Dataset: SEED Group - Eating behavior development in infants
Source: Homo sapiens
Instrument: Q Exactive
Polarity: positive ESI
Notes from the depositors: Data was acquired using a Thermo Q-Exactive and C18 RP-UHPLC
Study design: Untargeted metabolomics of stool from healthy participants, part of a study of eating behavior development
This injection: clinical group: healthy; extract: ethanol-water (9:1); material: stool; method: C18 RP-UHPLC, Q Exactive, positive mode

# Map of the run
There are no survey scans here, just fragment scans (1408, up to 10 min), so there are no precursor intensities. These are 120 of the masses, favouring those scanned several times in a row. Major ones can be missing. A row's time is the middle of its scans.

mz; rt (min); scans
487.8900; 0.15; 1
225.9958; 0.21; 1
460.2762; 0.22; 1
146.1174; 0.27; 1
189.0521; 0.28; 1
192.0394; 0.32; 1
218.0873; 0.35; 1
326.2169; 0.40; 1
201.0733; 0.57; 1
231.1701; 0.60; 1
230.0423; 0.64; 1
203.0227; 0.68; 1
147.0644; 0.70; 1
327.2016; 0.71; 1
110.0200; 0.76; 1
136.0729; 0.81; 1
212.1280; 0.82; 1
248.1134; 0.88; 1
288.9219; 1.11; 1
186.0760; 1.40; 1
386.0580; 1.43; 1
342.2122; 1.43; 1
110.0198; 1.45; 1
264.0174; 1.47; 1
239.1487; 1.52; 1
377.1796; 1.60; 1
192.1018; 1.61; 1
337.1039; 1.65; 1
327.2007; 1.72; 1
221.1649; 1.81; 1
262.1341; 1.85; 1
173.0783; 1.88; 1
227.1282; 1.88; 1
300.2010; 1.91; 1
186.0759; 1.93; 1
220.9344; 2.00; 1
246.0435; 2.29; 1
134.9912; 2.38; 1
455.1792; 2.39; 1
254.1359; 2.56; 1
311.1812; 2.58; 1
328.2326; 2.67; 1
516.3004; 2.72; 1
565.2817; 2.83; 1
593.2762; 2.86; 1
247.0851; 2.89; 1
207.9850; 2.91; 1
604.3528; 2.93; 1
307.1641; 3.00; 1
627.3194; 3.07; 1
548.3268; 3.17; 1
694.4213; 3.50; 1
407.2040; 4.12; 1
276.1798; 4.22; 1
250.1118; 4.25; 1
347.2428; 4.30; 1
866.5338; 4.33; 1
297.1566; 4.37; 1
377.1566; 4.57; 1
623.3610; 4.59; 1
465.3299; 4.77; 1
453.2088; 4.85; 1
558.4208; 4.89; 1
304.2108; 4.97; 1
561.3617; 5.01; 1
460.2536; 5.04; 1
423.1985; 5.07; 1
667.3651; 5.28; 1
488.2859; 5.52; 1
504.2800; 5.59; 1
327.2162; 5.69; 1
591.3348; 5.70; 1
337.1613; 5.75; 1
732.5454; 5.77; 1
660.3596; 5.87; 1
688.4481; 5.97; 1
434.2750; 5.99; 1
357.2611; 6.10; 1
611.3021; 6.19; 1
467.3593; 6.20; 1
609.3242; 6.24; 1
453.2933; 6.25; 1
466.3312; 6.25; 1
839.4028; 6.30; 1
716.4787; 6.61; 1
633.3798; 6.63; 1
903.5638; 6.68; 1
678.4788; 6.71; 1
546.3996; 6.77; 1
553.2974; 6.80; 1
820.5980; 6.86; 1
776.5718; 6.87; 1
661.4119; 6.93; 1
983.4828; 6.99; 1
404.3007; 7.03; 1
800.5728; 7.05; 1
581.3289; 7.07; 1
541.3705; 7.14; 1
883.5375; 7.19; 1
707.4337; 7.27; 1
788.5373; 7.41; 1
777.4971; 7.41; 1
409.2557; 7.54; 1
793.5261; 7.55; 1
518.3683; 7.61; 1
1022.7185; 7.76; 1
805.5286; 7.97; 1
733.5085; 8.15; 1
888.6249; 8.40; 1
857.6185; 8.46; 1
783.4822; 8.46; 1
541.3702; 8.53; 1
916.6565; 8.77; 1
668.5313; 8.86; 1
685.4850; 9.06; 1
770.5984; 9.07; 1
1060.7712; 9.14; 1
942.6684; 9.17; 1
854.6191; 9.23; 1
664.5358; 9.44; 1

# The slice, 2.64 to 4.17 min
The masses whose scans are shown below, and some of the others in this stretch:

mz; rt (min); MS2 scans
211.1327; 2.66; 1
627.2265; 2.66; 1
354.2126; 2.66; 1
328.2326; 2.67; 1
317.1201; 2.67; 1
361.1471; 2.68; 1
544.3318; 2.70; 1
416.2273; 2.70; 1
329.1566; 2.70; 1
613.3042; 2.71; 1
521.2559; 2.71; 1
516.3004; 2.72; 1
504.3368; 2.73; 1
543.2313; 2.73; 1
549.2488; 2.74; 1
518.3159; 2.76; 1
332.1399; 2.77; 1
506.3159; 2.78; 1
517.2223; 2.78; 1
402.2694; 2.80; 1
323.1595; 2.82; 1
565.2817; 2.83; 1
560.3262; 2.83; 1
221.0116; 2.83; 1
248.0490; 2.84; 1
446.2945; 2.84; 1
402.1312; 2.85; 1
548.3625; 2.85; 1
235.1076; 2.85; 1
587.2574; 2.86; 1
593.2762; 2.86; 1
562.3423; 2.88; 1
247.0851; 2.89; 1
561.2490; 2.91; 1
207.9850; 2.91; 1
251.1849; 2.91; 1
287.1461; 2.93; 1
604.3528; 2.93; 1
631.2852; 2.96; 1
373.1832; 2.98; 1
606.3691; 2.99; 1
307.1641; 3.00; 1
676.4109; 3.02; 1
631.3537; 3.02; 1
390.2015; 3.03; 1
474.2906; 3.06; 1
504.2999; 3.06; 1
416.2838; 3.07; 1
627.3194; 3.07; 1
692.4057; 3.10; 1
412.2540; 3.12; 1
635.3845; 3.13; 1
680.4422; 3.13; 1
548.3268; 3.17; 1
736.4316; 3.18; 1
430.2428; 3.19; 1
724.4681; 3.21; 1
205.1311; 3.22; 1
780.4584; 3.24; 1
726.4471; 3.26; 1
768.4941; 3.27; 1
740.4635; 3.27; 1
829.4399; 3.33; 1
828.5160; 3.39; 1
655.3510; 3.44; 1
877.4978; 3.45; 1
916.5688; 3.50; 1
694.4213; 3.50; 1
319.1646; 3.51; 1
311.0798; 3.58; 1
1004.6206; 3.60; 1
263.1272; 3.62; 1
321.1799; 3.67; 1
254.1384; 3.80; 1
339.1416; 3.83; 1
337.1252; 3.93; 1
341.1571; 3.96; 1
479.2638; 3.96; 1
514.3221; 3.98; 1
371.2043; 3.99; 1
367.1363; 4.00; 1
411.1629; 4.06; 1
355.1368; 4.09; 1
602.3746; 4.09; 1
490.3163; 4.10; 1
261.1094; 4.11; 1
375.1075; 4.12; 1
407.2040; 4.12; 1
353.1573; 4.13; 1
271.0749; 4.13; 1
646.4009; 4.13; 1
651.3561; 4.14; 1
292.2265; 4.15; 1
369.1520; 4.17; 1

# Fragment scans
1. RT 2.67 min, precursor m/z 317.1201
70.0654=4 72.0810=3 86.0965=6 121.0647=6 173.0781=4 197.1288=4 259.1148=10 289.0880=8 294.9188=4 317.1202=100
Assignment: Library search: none. No confident formula. Mass differences fit C2H4 to 289.0880. Small ions: 121.0647 C8H9O+, 86.0965 C5H12N+, 72.0810 C4H10N+, 70.0654 C4H8N+. Commonly read as 86.0965 (leucine or isoleucine immonium), 70.0654 (proline immonium), though other structures fit.

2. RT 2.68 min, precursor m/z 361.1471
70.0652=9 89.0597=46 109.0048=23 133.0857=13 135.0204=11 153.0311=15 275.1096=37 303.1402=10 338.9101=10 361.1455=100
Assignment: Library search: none. No confident formula. Small ions: 89.0597 C4H9O2+, 70.0652 C4H8N+. Commonly read as 89.0597 (polyethylene glycol unit), 70.0652 (proline immonium), though other structures fit.

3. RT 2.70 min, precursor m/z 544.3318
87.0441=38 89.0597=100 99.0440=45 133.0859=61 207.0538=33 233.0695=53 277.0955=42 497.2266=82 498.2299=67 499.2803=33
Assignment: Ion C24H50NO12+, likely [M+NH4]+ of C24H46O12; structure open.

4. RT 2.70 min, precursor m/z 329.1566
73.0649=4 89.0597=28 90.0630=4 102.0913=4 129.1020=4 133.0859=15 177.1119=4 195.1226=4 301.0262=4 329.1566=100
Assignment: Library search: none. Candidate ion formulas, none certain: C12H21N6O5+, score 0.19. Small ions: 129.1020 C6H13N2O+, 102.0913 C5H12NO+, 89.0597 C4H9O2+, 73.0649 C4H9O+. Commonly read as 89.0597 (polyethylene glycol unit), though other structures fit.

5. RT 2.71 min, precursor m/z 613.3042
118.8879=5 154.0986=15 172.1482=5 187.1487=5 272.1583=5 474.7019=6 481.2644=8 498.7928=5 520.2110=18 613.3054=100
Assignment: Best ion formula, uncertain: C35H41N4O6+. This scan alone may not settle the call.

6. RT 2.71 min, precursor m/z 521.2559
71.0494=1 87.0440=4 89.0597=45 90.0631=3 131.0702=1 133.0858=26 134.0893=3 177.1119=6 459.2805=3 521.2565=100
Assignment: Ion C22H42NaO12+, likely [M+Na]+ of C22H42O12; structure open. This ion alone may not settle the call.
Fragment ions:
521.2565 precursor
177.1119 C8H17O4+
89.0597 C4H9O2+
87.0440 C4H7O2+

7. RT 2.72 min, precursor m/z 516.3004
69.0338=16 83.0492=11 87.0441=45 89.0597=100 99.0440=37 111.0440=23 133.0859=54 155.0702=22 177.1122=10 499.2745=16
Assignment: Comes out with scan 6, and together they fit one molecule, C22H42O12, as [M+Na]+ there and [M+NH4]+ here. So this ion is probably C22H46NO12+.
Structure candidates for C22H42O12 [M+NH4]+, most likely first:
OCCOCCOCCOCCOC1COC2C(OCCOCCOCCOCCO)COC12 0.28
O=C(CCCCC(=O)OCCOCCOCCOCCO)OCCOCCOCCOCCO 0.06
OCCOCCOCCOCCOCCOC1COC2C(OCCOCCOCCO)COC12 (in silico) 0.03
not listed 0.63
Fragment ions:
499.2745 C22H43O12+
177.1122 C8H17O4+
155.0702 C8H11O3+
111.0440 C6H7O2+
99.0440 C5H7O2+
89.0597 C4H9O2+
87.0441 C4H7O2+
83.0492 C5H7O+
69.0338 C4H5O+

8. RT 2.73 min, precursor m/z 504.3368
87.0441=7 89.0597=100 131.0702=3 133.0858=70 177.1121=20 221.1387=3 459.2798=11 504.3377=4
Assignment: Tentatively CCOCCOCCOCCOCCOCCOCCOCCOCCOCCOCCO (C22H46O11, [M+NH4]+). Class: Organooxygen compounds.
Structure candidates for C22H46O11 [M+NH4]+, most likely first:
CCOCCOCCOCCOCCOCCOCCOCCOCCOCCOCCO 0.64
OCCOCCOCCOCCOCCCCOCCOCCOCCOCCOCCO 0.03
not listed 0.33
Fragment ions:
504.3377 precursor
459.2798 C20H43O11+
177.1121 C8H17O4+
89.0597 C4H9O2+
87.0441 C4H7O2+

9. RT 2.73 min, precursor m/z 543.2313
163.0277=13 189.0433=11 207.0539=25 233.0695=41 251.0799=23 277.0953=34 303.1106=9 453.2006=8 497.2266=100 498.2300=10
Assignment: Best ion formula, uncertain: C26H36N2NaO9+. This ion alone may not settle the call.
Fragment ions:
497.2266 C25H34N2NaO7+
303.1106 C17H16N2NaO2+
277.0953 C15H14N2NaO2+
251.0799 C13H12N2NaO2+
189.0433 C11H6N2Na+

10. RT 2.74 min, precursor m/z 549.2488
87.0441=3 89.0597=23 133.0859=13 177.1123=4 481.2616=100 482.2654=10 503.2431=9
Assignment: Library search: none. Candidate ion formulas, none certain: C27H42NaO8S+, score 0.65. If right, neutral C27H42O8S, [M+Na]+. Assuming C27H42NaO8S+: peaks explained: 503.2431 C26H40NaO6S+, 481.2616 C26H41O6S+.

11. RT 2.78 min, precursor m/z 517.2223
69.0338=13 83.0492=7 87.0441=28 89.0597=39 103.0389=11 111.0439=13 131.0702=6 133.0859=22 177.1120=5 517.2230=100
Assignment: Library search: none. Candidate ion formulas, none certain: C31H33O7+, score 0.55. Assuming C31H33O7+: assigned product ions: 131.0702 C6H11O3+, 111.0439 C6H7O2+, 103.0389 C4H7O3+, 87.0441 C4H7O2+, 83.0492 C5H7O+, 69.0338 C4H5O+.

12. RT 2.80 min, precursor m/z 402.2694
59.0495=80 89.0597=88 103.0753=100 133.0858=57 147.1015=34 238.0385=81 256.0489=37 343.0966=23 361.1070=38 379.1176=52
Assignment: Tentatively COCCOCCOCCOCCOCCOCCOCCOCCO (C17H36O9, [M+NH4]+). Class: Organooxygen compounds.
Structure candidates for C17H36O9 [M+NH4]+, most likely first:
COCCOCCOCCOCCOCCOCCOCCOCCO 0.65
not listed 0.35
Fragment ions:
147.1015 C7H15O3+
103.0753 C5H11O2+
89.0597 C4H9O2+
59.0495 C3H7O+

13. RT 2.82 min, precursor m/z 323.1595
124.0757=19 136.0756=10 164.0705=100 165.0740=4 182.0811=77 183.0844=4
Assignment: Best ion formula, uncertain: C16H23N2O5+.
Fragment ions:
182.0811 C9H12NO3+
164.0705 C9H10NO2+
136.0756 C8H10NO+
124.0757 C7H10NO+

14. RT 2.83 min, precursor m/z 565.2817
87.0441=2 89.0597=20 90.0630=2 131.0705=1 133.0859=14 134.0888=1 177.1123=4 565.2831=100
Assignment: Ion C24H46NaO13+, likely [M+Na]+ of C24H46O13; structure open. This ion alone may not settle the call.
Fragment ions:
565.2831 precursor
177.1123 C8H17O4+
89.0597 C4H9O2+
87.0441 C4H7O2+

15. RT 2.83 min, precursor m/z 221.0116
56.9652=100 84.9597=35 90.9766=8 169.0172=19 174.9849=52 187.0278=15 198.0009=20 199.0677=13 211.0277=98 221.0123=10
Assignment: Reads as calcium adduct ion (CaC9H9O4+).

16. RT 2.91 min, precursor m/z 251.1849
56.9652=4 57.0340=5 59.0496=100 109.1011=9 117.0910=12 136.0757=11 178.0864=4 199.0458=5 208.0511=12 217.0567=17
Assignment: Ion C12H27O5+, likely [M+H]+ of C12H26O5; structure open. Class: Organooxygen compounds.
Structure candidates for C12H26O5 [M+H]+, most likely first:
Tetrapropylene glycol, CC(O)COC(C)COC(C)COC(C)CO 0.48
CC(O)COC(C)COCC(C)OCC(C)O 0.04
1-[2-[2-(2-hydroxypropoxy)propoxy]propoxy]propan-2-ol, CC(O)COCC(C)OCC(C)OCC(C)O 0.04
not listed 0.44
Fragment ions:
117.0910 C6H13O2+
109.1011 C8H13+
59.0496 C3H7O+
57.0340 C3H5O+

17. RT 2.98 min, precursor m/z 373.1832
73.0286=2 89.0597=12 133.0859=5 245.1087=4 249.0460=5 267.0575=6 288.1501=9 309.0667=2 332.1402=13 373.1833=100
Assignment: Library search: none. No confident formula. Small ions: 89.0597 C4H9O2+, 73.0286 C3H5O2+. Commonly read as 89.0597 (polyethylene glycol unit), though other structures fit.

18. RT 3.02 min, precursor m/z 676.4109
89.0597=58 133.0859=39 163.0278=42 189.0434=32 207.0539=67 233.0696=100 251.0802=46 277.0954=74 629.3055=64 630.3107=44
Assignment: Best ion formula, uncertain: C30H62NO15+. This ion alone may not settle the call.

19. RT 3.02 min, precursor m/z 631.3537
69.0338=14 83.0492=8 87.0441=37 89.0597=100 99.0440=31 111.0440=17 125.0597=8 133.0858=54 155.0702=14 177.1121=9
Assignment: Ion C28H55O15+, likely [M+H]+ of C28H54O15; structure open.
Structure candidates for C28H54O15 [M+H]+, most likely first:
OCCOCCOCCOCCOCCOCCOC1COC2C(OCCOCCOCCOCCOCCO)COC12 (in silico) 0.17
not listed 0.83
Fragment ions:
177.1121 C8H17O4+
155.0702 C8H11O3+
125.0597 C7H9O2+
111.0440 C6H7O2+
99.0440 C5H7O2+
89.0597 C4H9O2+
87.0441 C4H7O2+
83.0492 C5H7O+
69.0338 C4H5O+

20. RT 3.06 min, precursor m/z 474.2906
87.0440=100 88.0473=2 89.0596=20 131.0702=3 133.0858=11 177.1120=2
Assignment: Ion C20H44NO11+, likely [M+NH4]+ of C20H40O11; structure open. Class: Organooxygen compounds.
Structure candidates for C20H40O11 [M+NH4]+, most likely first:
CC(=O)OCCOCCOCCOCCOCCOCCOCCOCCOCCO (in silico) 0.23
not listed 0.77
Fragment ions:
89.0596 C4H9O2+
87.0440 C4H7O2+

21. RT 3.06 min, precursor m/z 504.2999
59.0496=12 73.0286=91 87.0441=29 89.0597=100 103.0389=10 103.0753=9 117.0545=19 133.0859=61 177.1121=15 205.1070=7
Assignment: Ion C21H46NO12+, likely [M+NH4]+ of C21H42O12; structure open. Class: Carboxylic acids and derivatives.
Fragment ions:
205.1070 C9H17O5+
177.1121 C8H17O4+
117.0545 C5H9O3+
103.0753 C5H11O2+
103.0389 C4H7O3+
89.0597 C4H9O2+
87.0441 C4H7O2+
73.0286 C3H5O2+
59.0496 C3H7O+

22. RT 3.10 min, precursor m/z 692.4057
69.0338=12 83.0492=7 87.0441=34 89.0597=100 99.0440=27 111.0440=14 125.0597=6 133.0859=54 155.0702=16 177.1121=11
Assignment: Ion C30H62NO16+, likely [M+NH4]+ of C30H58O16; structure open.
Fragment ions:
177.1121 C8H17O4+
155.0702 C8H11O3+
125.0597 C7H9O2+
111.0440 C6H7O2+
99.0440 C5H7O2+
89.0597 C4H9O2+
87.0441 C4H7O2+
83.0492 C5H7O+
69.0338 C4H5O+

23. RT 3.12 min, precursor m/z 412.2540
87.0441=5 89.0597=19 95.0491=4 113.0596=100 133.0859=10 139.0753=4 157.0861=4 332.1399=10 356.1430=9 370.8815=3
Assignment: Ion C18H38NO9+, likely [M+NH4]+ of C18H34O9; structure open.
Structure candidates for C18H34O9 [M+NH4]+, most likely first:
C=C(C)C(=O)OCCOCCOCCOCCOCCOCCOCCO 0.24
C#COCCOCCOCCOCCOCCOCCOCCOCCO 0.05
not listed 0.71
Fragment ions:
157.0861 C8H13O3+
139.0753 C8H11O2+
113.0596 C6H9O2+
95.0491 C6H7O+
89.0597 C4H9O2+
87.0441 C4H7O2+

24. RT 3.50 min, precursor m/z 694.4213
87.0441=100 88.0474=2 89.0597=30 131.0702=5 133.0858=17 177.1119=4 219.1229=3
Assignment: Ion C30H64NO16+, likely [M+NH4]+ of C30H60O16; structure open. Class: Organooxygen compounds.
Structure candidates for C30H60O16 [M+NH4]+, most likely first:
CC(=O)OCCOCCOCCOCCOCCOCCOCCOCCOCCOCCOCCOCCOCCOCCO (in silico) 0.18
not listed 0.82
Fragment ions:
177.1119 C8H17O4+
131.0702 C6H11O3+
89.0597 C4H9O2+
87.0441 C4H7O2+

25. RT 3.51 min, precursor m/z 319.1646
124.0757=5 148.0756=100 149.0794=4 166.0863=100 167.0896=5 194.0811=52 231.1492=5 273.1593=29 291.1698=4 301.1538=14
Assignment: Ion C17H23N2O4+, likely [M+H]+ of C17H22N2O4; structure open.
Fragment ions:
301.1538 C17H21N2O3+
291.1698 C16H23N2O3+
273.1593 C16H21N2O2+
231.1492 C14H19N2O+
194.0811 C10H12NO3+
166.0863 C9H12NO2+
148.0756 C9H10NO+
124.0757 C7H10NO+

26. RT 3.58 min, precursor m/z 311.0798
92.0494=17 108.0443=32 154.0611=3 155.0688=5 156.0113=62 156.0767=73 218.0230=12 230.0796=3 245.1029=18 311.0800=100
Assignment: [M+H]+, C12H14N4O4S, COc1cc(NS(=O)(=O)c2ccc(N)cc2)nc(OC)n1, Sulfadimethoxine [level 2] Ambiguous: Sulfadoxine (COc1ncnc(NS(=O)(=O)c2ccc(N)cc2)c1OC) fits too.
Fragment ions:
311.0800 precursor
245.1029 C12H13N4O2+
218.0230 C6H8N3O4S+
156.0767 C6H10N3O2+
156.0113 C6H6NO2S+
154.0611 C6H8N3O2+
108.0443 C6H6NO+
92.0494 C6H6N+

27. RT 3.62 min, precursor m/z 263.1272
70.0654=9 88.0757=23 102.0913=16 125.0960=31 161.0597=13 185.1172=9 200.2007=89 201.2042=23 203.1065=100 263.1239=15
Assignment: Composition C15H19O4+; not identified further.

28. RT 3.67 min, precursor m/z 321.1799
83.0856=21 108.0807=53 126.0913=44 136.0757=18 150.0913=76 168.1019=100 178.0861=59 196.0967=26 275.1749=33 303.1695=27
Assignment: Ion C17H25N2O4+, likely [M+H]+ of C17H24N2O4; structure open.
Fragment ions:
303.1695 C17H23N2O3+
275.1749 C16H23N2O2+
196.0967 C10H14NO3+
178.0861 C10H12NO2+
168.1019 C9H14NO2+
150.0913 C9H12NO+
136.0757 C8H10NO+
126.0913 C7H12NO+
108.0807 C7H10N+
83.0856 C6H11+

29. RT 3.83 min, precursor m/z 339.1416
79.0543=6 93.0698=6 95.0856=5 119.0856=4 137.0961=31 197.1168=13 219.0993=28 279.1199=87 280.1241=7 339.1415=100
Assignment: Ion C15H24NaO7+, likely [M+Na]+ of C15H24O7; structure open.
Structure candidates for C15H24O7 [M+Na]+, most likely first:
CC(=O)OCC(OC(C)=O)C1(C)CCC(C(C)OC(C)=O)O1 0.09
CC(=O)OC(C)C1OC(OC(C)=O)C(OC(C)=O)C(C)C1C 0.08
CC(=O)OCC1CC(C)C(OC(C)=O)C(OC(C)=O)C(C)O1 0.07
CCC1OC(COC(C)=O)C(OC(C)=O)C(C)C1OC(C)=O 0.04
not listed 0.72
Fragment ions:
339.1415 precursor
279.1199 C13H20NaO5+
219.0993 C11H16NaO3+
197.1168 C11H17O3+
137.0961 C9H13O+
119.0856 C9H11+
95.0856 C7H11+
93.0698 C7H9+
79.0543 C6H7+

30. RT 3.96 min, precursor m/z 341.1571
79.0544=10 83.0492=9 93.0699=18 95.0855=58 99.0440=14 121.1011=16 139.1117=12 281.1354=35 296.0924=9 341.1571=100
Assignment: Ion C15H26NaO7+, likely [M+Na]+ of C15H26O7; structure open.
Fragment ions:
341.1571 precursor
281.1354 C13H22NaO5+
139.1117 C9H15O+
121.1011 C9H13+
99.0440 C5H7O2+
95.0855 C7H11+
93.0699 C7H9+
83.0492 C5H7O+
79.0544 C6H7+

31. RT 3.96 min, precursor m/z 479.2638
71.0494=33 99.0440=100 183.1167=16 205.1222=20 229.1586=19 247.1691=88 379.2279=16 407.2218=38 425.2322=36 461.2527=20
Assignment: Composition C26H39O8+; not identified further.
Fragment ions:
461.2527 C26H37O7+
425.2322 C26H33O5+
407.2218 C26H31O4+
379.2279 C25H31O3+
247.1691 C16H23O2+
229.1586 C16H21O+
205.1222 C13H17O2+
183.1167 C14H15+
99.0440 C5H7O2+
71.0494 C4H7O+

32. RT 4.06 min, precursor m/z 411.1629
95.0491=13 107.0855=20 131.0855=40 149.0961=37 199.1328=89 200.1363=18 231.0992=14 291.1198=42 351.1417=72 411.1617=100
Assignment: Ion C18H28NaO9+, likely [M+Na]+ of C18H28O9; structure open.
Structure candidates for C18H28O9 [M+Na]+, most likely first:
CC(=O)OCC(OC(C)=O)C1(C)CCC(C(C)(COC(C)=O)OC(C)=O)O1 0.09
CC(=O)OCC(C)C(OC(C)=O)C1OC(OC(C)=O)CC(OC(C)=O)C1C 0.03
not listed 0.88
Fragment ions:
411.1617 precursor
351.1417 C16H24NaO7+
291.1198 C14H20NaO5+
231.0992 C12H16NaO3+
199.1328 C11H19O3+
149.0961 C10H13O+
131.0855 C10H11+
107.0855 C8H11+
95.0491 C6H7O+

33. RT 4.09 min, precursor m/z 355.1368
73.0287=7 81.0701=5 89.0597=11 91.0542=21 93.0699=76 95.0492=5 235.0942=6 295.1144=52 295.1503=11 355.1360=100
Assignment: Ion C15H24NaO8+, likely [M+Na]+ of C15H24O8; structure open.
Fragment ions:
355.1360 precursor
295.1144 C13H20NaO6+
235.0942 C11H16NaO4+
95.0492 C6H7O+
93.0699 C7H9+
91.0542 C7H7+
89.0597 C4H9O2+
81.0701 C6H9+
73.0287 C3H5O2+

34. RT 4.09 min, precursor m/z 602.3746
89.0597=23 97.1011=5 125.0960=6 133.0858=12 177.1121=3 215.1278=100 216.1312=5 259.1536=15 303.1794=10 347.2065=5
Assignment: Ion C27H56NO13+, likely [M+NH4]+ of C27H52O13; structure open.
Structure candidates for C27H52O13 [M+NH4]+, most likely first:
O=C(O)CCCCCCCC(=O)OCCOCCOCCOCCOCCOCCOCCOCCOCCO (in silico) 0.15
O=C(CCCCCCCC(=O)OCCOCCOCCOCCOCCO)OCCOCCOCCOCCO (in silico) 0.07
not listed 0.78
Fragment ions:
303.1794 C15H27O6+
259.1536 C13H23O5+
215.1278 C11H19O4+
125.0960 C8H13O+
97.1011 C7H13+
89.0597 C4H9O2+

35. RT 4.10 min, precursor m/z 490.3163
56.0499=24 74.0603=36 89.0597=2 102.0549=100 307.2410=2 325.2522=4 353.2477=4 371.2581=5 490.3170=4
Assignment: Best ion formula, uncertain: C28H44NO6+.
Fragment ions:
490.3170 precursor
371.2581 C24H35O3+
102.0549 C4H8NO2+
74.0603 C3H8NO+
56.0499 C3H6N+

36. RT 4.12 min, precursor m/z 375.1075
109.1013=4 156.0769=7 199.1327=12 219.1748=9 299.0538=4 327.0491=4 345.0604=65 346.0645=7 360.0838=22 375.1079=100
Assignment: Ion C19H19O8+, likely [M+H]+ of C19H18O8; structure open.
Fragment ions:
375.1079 precursor
360.0838 C18H16O8+•
345.0604 C17H13O8+
327.0491 C17H11O7+
109.1013 C8H13+

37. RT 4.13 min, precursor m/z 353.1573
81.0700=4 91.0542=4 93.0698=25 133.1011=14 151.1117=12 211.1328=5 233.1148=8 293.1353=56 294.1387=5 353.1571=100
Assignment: Ion C16H26NaO7+, likely [M+Na]+ of C16H26O7; structure open.
Fragment ions:
353.1571 precursor
293.1353 C14H22NaO5+
233.1148 C12H18NaO3+
211.1328 C12H19O3+
151.1117 C10H15O+
93.0698 C7H9+
91.0542 C7H7+
81.0700 C6H9+

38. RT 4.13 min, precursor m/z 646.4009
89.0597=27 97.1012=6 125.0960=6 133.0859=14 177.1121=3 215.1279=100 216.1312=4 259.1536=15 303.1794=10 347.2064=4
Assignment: Ion C29H60NO14+, likely [M+NH4]+ of C29H56O14; structure open.
Structure candidates for C29H56O14 [M+NH4]+, most likely first:
O=C(O)CCCCCCCC(=O)OCCOCCOCCOCCOCCOCCOCCOCCOCCOCCO (in silico) 0.16
not listed 0.84
Fragment ions:
303.1794 C15H27O6+
259.1536 C13H23O5+
215.1279 C11H19O4+
125.0960 C8H13O+
97.1012 C7H13+
89.0597 C4H9O2+

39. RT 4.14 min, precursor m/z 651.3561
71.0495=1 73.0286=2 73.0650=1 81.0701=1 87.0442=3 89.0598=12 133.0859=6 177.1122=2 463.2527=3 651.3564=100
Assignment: Elutes with scan 38, and together they fit one molecule, C29H56O14, as [M+NH4]+ there and [M+Na]+ here. That would make the ion C29H56NaO14+.
Fragment ions:
651.3564 precursor
177.1122 C8H17O4+
89.0598 C4H9O2+
87.0442 C4H7O2+
81.0701 C6H9+
73.0650 C4H9O+
73.0286 C3H5O2+
71.0495 C4H7O+

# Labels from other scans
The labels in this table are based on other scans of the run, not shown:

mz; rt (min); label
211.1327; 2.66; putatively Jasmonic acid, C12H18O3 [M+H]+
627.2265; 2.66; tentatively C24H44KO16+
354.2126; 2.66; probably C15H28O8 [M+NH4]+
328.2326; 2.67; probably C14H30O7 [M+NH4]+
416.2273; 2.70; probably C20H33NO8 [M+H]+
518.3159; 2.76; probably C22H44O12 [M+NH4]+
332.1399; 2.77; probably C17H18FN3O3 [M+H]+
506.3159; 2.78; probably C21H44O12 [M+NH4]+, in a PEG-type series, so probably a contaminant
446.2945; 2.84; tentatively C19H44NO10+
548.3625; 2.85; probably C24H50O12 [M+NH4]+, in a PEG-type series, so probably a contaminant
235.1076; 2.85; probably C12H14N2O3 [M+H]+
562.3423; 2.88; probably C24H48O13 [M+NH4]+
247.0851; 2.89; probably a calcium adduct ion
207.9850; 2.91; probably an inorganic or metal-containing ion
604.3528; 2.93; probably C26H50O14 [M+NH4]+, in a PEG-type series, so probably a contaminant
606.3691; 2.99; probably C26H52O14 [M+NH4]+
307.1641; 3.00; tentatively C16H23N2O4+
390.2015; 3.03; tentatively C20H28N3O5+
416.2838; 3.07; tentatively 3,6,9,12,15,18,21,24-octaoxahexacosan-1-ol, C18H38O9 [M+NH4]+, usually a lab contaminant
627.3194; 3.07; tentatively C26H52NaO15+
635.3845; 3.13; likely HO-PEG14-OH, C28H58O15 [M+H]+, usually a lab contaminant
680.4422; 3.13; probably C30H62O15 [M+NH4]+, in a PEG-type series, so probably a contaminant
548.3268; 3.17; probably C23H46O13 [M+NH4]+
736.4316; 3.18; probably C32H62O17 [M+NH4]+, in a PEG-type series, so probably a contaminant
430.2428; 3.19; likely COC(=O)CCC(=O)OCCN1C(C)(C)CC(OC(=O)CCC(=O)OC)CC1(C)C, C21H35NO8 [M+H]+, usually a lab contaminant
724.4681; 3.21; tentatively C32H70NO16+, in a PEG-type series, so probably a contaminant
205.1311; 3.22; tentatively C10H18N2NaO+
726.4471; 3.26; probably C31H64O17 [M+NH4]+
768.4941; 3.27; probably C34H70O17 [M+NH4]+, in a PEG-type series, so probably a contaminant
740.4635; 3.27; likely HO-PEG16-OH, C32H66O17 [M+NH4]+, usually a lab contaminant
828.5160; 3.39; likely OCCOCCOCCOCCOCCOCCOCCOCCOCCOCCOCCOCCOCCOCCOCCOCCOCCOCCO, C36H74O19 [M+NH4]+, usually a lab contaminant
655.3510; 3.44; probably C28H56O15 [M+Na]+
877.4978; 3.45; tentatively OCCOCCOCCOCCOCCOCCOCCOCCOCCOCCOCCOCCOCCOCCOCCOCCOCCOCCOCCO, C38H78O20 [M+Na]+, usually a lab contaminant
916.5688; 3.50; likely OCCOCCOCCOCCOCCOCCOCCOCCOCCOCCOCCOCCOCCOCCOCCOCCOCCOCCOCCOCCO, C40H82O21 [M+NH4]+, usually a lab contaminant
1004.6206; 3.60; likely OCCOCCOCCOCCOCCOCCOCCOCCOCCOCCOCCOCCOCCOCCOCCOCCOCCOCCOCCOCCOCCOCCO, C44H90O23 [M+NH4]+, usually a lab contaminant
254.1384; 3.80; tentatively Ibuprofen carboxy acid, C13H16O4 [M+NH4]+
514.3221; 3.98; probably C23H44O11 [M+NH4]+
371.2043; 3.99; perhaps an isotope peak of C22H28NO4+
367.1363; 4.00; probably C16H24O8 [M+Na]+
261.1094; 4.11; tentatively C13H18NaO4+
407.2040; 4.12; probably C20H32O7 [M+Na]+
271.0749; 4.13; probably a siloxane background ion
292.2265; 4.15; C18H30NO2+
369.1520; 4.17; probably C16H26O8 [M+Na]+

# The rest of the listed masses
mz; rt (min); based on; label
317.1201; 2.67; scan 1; not assigned
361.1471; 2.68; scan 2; not assigned
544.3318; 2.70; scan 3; probably C24H46O12 [M+NH4]+
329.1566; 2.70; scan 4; not assigned
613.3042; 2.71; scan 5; tentatively C35H41N4O6+
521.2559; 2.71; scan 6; probably C22H42O12 [M+Na]+
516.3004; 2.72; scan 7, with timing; probably [M+NH4]+ of the molecule that gives 521.2559 (C22H42O12)
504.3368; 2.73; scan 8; tentatively CCOCCOCCOCCOCCOCCOCCOCCOCCOCCOCCO, C22H46O11 [M+NH4]+, usually a lab contaminant
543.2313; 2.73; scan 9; tentatively C26H36N2NaO9+
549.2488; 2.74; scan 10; not assigned
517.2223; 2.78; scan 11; not assigned
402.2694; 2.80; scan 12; tentatively COCCOCCOCCOCCOCCOCCOCCOCCO, C17H36O9 [M+NH4]+, usually a lab contaminant
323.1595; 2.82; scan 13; tentatively C16H23N2O5+
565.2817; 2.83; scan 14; probably C24H46O13 [M+Na]+
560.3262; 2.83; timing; probably [M+NH4]+ of the molecule that gives 565.2817 (C24H46O13)
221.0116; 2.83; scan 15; probably a calcium adduct ion
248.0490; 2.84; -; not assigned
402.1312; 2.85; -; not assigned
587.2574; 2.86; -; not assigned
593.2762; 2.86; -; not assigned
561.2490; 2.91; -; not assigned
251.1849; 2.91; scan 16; probably C12H26O5 [M+H]+
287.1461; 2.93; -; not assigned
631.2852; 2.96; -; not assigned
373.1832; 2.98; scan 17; not assigned
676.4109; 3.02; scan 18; tentatively C30H62NO15+
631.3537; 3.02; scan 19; probably C28H54O15 [M+H]+
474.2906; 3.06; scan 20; probably C20H40O11 [M+NH4]+
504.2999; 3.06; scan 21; probably C21H42O12 [M+NH4]+
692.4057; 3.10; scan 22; probably C30H58O16 [M+NH4]+, in a PEG-type series, so probably a contaminant
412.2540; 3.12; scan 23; probably C18H34O9 [M+NH4]+
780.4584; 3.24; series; probably an ethoxylated polymer, one of a series 44.026 Da apart in neutral mass
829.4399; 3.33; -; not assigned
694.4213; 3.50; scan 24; probably C30H60O16 [M+NH4]+
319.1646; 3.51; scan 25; probably C17H22N2O4 [M+H]+
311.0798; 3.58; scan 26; putatively Sulfadimethoxine or an isomer, C12H14N4O4S [M+H]+, often an added standard
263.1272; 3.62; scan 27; probably C15H19O4+
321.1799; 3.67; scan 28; probably C17H24N2O4 [M+H]+
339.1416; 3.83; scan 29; probably C15H24O7 [M+Na]+
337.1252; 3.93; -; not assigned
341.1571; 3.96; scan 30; probably C15H26O7 [M+Na]+
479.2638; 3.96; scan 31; C26H39O8+
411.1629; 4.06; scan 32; probably C18H28O9 [M+Na]+
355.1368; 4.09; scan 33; probably C15H24O8 [M+Na]+
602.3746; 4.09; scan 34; probably C27H52O13 [M+NH4]+, in a PEG-type series, so probably a contaminant
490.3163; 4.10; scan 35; tentatively C28H44NO6+
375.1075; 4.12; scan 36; probably C19H18O8 [M+H]+
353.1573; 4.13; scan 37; probably C16H26O7 [M+Na]+
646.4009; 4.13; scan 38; probably C29H56O14 [M+NH4]+, in a PEG-type series, so probably a contaminant
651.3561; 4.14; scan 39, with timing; probably [M+Na]+ of the molecule that gives 646.4009 (C29H56O14), in a PEG-type series, so probably a contaminant

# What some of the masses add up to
- At 2.71 min, 2 masses probably come from one molecule, C22H42O12: 521.2559 [M+Na]+ and 516.3004 [M+NH4]+.
- At 2.83 min, 2 masses probably come from one molecule, C24H46O13: 565.2817 [M+Na]+ and 560.3262 [M+NH4]+.
- At 4.13 min, 2 masses probably come from one molecule, C29H56O14, in a PEG-type series, so probably a contaminant: 646.4009 [M+NH4]+ and 651.3561 [M+Na]+.